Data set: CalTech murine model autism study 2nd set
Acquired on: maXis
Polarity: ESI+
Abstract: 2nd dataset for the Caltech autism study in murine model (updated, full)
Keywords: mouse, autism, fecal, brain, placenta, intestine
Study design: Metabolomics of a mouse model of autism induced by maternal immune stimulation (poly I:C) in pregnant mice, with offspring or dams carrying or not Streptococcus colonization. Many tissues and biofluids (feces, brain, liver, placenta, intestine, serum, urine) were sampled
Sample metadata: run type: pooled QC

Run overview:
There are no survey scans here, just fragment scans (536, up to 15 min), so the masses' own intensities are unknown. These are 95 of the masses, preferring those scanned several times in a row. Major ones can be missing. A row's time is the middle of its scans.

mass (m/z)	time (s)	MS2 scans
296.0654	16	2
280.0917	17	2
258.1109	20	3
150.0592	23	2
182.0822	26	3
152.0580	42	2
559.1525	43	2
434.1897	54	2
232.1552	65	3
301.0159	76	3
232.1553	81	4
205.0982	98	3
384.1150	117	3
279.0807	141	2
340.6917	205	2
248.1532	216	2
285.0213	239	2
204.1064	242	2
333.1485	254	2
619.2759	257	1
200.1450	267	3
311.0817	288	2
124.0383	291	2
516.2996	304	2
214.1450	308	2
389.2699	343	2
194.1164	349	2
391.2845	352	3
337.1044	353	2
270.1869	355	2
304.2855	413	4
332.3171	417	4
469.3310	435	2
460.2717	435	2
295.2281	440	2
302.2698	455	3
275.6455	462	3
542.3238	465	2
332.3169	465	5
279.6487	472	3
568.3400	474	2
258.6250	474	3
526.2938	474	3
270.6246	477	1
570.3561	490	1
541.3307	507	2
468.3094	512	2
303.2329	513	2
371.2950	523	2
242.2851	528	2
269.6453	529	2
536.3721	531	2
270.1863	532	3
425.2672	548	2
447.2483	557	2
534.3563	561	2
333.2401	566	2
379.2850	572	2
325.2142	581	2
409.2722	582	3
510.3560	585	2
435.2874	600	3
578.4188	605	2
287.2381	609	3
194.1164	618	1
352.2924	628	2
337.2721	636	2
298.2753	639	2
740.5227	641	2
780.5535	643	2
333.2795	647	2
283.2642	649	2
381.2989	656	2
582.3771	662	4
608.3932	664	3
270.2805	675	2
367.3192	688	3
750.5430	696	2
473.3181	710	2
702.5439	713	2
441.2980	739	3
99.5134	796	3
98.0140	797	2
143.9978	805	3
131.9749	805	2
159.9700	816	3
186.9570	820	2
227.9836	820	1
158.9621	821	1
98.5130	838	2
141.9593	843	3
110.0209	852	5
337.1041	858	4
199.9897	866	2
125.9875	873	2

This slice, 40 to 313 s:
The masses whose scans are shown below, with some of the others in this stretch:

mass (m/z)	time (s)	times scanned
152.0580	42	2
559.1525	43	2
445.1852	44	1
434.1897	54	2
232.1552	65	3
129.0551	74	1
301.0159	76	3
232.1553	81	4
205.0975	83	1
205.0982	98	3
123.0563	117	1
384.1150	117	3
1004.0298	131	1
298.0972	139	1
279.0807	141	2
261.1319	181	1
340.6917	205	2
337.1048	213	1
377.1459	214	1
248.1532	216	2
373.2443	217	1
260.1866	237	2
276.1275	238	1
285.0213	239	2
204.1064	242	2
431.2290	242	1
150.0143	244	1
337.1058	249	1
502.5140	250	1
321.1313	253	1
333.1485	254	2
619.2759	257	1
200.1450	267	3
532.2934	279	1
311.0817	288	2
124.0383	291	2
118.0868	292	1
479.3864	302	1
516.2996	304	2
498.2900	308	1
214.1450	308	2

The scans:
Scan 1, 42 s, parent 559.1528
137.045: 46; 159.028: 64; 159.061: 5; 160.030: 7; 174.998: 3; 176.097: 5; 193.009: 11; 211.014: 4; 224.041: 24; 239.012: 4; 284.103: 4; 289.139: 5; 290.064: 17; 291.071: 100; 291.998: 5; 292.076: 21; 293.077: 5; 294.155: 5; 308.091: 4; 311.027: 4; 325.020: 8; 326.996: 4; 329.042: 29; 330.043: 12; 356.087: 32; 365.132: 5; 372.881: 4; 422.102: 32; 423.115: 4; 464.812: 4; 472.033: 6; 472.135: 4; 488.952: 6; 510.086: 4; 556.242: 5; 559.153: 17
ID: The ion is C20H24N8NaO10+. Class: Purine nucleosides.

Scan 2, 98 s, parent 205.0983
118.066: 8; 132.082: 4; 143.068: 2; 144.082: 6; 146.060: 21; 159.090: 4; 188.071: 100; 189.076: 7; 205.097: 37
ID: [M+H]+ of Tryptophan (C11H12N2O2); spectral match. c1[nH]c2ccccc2c1CC(N)C(=O)O The isomer O=C(O)CNCc1c[nH]c2ccccc12 fits about as well. Class: Organoheterocyclic compounds / Indoles and derivatives.

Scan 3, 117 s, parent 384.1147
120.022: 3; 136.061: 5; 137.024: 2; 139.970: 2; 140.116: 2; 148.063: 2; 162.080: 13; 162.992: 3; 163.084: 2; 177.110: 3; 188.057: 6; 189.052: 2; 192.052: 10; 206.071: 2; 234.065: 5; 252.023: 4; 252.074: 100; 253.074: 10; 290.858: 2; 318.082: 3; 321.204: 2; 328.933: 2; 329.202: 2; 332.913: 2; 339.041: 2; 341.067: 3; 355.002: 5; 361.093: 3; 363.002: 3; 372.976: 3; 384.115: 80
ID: Fragments: 253.074 C13H9N4O2+, 136.061 C4H10NO4+. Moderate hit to S-N6-succinyladenosine, O=C(O)CC(Nc1ncnc2c1ncn2C1OC(CO)C(O)C1O)C(=O)O; C14H17N5O8 as [M+H]+. The formula is firmer than the structure. Belongs to Purine nucleosides.

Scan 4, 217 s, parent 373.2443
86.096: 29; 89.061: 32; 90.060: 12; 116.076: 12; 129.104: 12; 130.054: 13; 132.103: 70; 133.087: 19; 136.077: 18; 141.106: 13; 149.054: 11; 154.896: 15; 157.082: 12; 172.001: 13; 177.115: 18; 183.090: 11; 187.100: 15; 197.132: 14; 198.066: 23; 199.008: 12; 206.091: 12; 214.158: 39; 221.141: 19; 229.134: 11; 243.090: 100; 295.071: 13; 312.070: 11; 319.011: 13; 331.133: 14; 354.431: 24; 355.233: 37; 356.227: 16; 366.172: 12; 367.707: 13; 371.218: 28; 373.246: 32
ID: Fragments with one fitting formula: 133.087 C6H13O3+, 129.104 C6H13N2O+, 89.061 C4H9O2+. Possible markers: 133.087 (polyethylene glycol unit), 89.061 (polyethylene glycol unit). No formula scored well. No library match.

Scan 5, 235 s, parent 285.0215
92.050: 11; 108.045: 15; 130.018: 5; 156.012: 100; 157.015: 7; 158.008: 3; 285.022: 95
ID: Sulfachloropyridazine, Nc1ccc(S(=O)(=O)Nc2ccc(Cl)nn2)cc1 or a close isomer (C10H9ClN4O2S, [M+H]+). Class: Benzene and substituted derivatives.
Possible structures for C10H9ClN4O2S [M+H]+ (probability): Sulfachloropyridazine, Nc1ccc(S(=O)(=O)Nc2ccc(Cl)nn2)cc1: 0.46; Sulfaclozine, Nc1ccc(S(=O)(=O)Nc2cncc(Cl)n2)cc1: 0.04; none of these: 0.50

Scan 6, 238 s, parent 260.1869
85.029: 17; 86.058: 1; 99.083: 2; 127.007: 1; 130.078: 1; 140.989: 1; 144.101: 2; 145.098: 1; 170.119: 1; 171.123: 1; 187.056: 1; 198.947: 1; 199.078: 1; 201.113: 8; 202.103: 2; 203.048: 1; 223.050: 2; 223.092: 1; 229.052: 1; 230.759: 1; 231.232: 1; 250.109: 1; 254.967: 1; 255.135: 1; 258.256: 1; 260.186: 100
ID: The ion is C13H26NO4+. Class: Fatty Acyls.

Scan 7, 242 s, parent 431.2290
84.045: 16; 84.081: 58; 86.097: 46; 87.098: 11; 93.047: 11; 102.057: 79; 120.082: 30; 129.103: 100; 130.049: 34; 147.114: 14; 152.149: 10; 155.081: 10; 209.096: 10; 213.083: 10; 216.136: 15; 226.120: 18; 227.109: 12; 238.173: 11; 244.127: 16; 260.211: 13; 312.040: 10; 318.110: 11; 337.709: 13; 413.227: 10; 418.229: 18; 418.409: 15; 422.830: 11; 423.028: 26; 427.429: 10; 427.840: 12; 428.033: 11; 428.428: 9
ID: Fragments with one fitting formula: 129.103 C6H13N2O+, 86.097 C5H12N+, 84.081 C5H10N+, 84.045 C4H6NO+. Possible markers: 86.097 (leucine or isoleucine immonium), 84.081 (lysine or pipecolate immonium), 84.045 (glutamate or glutamine fragment). No formula scored well. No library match.

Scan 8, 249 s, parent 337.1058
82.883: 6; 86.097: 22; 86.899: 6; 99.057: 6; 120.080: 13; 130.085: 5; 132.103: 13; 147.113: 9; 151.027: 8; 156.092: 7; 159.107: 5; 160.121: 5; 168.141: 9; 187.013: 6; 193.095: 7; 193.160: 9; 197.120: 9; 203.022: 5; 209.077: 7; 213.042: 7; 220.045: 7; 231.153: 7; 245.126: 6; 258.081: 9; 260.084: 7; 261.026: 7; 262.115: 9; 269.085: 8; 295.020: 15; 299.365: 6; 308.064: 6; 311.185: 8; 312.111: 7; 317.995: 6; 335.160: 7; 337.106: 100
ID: Fragments with one fitting formula: 147.113 C6H15N2O2+, 132.103 C6H14NO2+, 99.057 C4H7N2O+, 86.097 C5H12N+. Possible markers: 86.097 (leucine or isoleucine immonium). No formula scored well. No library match.

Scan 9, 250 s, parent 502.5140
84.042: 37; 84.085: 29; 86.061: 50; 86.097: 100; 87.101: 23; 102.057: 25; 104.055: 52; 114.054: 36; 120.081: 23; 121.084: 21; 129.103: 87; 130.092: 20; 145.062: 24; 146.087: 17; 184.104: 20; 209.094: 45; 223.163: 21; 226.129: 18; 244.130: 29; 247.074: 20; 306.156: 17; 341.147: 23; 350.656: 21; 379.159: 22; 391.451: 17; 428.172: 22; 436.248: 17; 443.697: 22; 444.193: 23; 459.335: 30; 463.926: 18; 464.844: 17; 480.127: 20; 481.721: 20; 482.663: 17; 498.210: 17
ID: Fragments with one fitting formula: 129.103 C6H13N2O+, 120.081 C8H10N+, 86.097 C5H12N+. Possible markers: 120.081 (phenylalanine immonium), 86.097 (leucine or isoleucine immonium). No formula scored well. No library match.

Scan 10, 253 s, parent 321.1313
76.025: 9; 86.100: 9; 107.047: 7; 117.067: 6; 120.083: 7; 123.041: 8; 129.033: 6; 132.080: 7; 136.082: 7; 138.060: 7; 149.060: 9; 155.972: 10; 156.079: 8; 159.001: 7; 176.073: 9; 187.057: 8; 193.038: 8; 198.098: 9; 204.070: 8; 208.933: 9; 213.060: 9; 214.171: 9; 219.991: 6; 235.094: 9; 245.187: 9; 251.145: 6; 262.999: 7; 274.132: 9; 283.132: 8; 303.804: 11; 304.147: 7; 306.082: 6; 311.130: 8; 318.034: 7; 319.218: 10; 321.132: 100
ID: Tentative composition C15H22NaO6+. Another ion of the same compound would help confirm this.

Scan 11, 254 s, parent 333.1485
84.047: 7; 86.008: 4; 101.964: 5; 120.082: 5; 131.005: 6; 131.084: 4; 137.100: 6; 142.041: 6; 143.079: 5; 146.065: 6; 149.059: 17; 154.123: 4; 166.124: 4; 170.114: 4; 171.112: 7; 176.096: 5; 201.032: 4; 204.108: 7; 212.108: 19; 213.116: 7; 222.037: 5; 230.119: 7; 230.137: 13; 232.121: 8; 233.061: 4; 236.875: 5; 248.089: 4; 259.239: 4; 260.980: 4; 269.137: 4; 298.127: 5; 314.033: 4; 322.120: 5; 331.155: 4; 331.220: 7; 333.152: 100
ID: Fragments with one fitting formula: 120.082 C8H10N+. Possible markers: 120.082 (phenylalanine immonium). No formula scored well. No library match.

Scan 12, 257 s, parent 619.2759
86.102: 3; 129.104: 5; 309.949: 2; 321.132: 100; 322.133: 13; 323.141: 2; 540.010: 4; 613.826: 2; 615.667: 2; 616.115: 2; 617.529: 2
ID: Tentative composition C30H44NaO12+. This scan alone may not settle the call.

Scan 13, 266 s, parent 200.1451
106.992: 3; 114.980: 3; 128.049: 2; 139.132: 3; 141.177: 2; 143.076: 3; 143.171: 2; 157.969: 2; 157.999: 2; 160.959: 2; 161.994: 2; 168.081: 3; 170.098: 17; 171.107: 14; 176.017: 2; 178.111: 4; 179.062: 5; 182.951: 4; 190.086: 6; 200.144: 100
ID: Fragments with one fitting formula: 170.098 C12H12N+, 128.049 C9H6N+. No formula scored well. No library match.

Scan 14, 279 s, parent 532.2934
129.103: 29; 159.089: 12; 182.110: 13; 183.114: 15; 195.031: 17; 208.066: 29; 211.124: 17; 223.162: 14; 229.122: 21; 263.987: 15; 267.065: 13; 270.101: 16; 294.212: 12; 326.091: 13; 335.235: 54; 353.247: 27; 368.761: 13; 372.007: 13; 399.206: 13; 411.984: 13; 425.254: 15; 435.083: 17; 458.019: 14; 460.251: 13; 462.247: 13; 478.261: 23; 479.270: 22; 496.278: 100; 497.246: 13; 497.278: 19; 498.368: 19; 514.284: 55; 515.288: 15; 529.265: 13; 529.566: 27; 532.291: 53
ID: Precursor loses H2O to 514.284, 3 H2O to 478.261. Fragments with one fitting formula: 129.103 C6H13N2O+. No formula scored well. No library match.

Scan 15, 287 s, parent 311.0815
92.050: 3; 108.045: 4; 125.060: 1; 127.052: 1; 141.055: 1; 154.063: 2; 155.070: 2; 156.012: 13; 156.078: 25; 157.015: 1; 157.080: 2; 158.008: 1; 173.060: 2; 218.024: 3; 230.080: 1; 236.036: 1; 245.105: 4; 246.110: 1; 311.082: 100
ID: Sulfadimethoxine, COc1cc(NS(=O)(=O)c2ccc(N)cc2)nc(OC)n1 or a close isomer (C12H14N4O4S, [M+H]+). Class: Benzene and substituted derivatives.
Possible structures for C12H14N4O4S [M+H]+ (probability): Sulfadimethoxine, COc1cc(NS(=O)(=O)c2ccc(N)cc2)nc(OC)n1: 0.40; sulphamoprine, COc1cc(OC)nc(NS(=O)(=O)c2ccc(N)cc2)n1: 0.09; Sulfadoxine, COc1ncnc(NS(=O)(=O)c2ccc(N)cc2)c1OC: 0.05; none of these: 0.46

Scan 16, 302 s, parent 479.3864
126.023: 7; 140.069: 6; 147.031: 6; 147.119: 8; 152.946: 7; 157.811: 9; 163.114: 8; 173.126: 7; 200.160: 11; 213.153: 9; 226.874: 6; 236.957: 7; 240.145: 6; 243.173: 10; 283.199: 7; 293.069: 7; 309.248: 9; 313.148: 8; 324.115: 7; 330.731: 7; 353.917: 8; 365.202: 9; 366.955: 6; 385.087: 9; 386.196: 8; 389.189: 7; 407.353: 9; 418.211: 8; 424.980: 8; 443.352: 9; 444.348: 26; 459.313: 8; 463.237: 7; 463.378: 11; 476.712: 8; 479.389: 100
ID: Tentative composition C28H51N2O4+. This scan alone may not settle the call.

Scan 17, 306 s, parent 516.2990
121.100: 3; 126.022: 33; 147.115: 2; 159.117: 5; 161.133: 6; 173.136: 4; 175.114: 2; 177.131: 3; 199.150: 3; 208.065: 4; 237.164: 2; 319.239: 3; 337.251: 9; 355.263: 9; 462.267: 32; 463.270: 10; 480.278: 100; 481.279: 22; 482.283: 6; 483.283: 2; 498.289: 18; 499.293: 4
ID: Precursor loses H2O to 498.289, 2 H2O to 480.278, 3 H2O to 462.267. The ion is C26H46NO7S+. This scan alone may not settle the call.

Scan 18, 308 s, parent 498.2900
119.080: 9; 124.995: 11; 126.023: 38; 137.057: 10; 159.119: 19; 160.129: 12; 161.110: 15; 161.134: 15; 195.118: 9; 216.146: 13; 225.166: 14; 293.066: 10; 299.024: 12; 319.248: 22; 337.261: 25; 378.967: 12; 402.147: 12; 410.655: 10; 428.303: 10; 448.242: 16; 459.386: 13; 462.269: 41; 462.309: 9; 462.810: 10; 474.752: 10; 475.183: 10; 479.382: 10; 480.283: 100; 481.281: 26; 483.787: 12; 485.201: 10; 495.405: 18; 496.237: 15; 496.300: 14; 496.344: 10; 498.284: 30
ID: Precursor loses 2 H2O to 462.269. Assigned ions: 462.269 C26H40NO4S+, 337.261 C17H37O6+, 126.023 C2H8NO3S+. The ion is C26H44NO6S+.

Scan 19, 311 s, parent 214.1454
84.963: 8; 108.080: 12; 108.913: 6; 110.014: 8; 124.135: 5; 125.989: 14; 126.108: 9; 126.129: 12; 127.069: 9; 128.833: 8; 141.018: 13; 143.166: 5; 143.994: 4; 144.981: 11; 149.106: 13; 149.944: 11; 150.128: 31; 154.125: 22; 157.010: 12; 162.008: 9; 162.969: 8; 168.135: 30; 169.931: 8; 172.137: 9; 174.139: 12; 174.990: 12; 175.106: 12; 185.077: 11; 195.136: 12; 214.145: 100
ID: Precursor loses C2H4O2 to 154.125. The ion is C11H20NO3+. This scan alone may not settle the call.

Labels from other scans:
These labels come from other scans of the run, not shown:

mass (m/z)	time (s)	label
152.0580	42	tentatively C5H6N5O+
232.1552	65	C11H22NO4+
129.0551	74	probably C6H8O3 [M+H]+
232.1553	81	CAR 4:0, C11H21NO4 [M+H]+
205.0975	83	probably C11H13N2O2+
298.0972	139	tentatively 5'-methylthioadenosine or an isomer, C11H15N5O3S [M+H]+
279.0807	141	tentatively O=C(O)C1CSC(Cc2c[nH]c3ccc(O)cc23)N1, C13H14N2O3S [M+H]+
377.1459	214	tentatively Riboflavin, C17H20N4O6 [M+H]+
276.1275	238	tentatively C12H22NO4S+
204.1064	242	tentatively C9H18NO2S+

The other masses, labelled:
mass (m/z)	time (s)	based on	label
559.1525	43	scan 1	C20H24N8NaO10+
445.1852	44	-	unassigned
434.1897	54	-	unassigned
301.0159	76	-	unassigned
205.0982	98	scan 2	putatively Tryptophan or an isomer, C11H12N2O2 [M+H]+
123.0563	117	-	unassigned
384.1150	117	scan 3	tentatively S-N6-succinyladenosine or an isomer, C14H17N5O8 [M+H]+
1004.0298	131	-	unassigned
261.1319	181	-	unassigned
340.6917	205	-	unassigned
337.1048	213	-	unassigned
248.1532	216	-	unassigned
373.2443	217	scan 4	unassigned
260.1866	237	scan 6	C13H26NO4+
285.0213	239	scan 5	Sulfachloropyridazine or an isomer, C10H9ClN4O2S [M+H]+, often an added standard
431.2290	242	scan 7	unassigned
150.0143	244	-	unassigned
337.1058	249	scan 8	unassigned
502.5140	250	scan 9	unassigned
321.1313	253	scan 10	tentatively C15H22NaO6+
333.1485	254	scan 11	unassigned
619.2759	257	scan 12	tentatively C30H44NaO12+
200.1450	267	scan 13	unassigned
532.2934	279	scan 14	unassigned
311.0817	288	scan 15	Sulfadimethoxine or an isomer, C12H14N4O4S [M+H]+, often an added standard
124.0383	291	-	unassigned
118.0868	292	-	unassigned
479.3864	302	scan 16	tentatively C28H51N2O4+
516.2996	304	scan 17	probably C26H46NO7S+
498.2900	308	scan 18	probably C26H44NO6S+
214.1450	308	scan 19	probably C11H20NO3+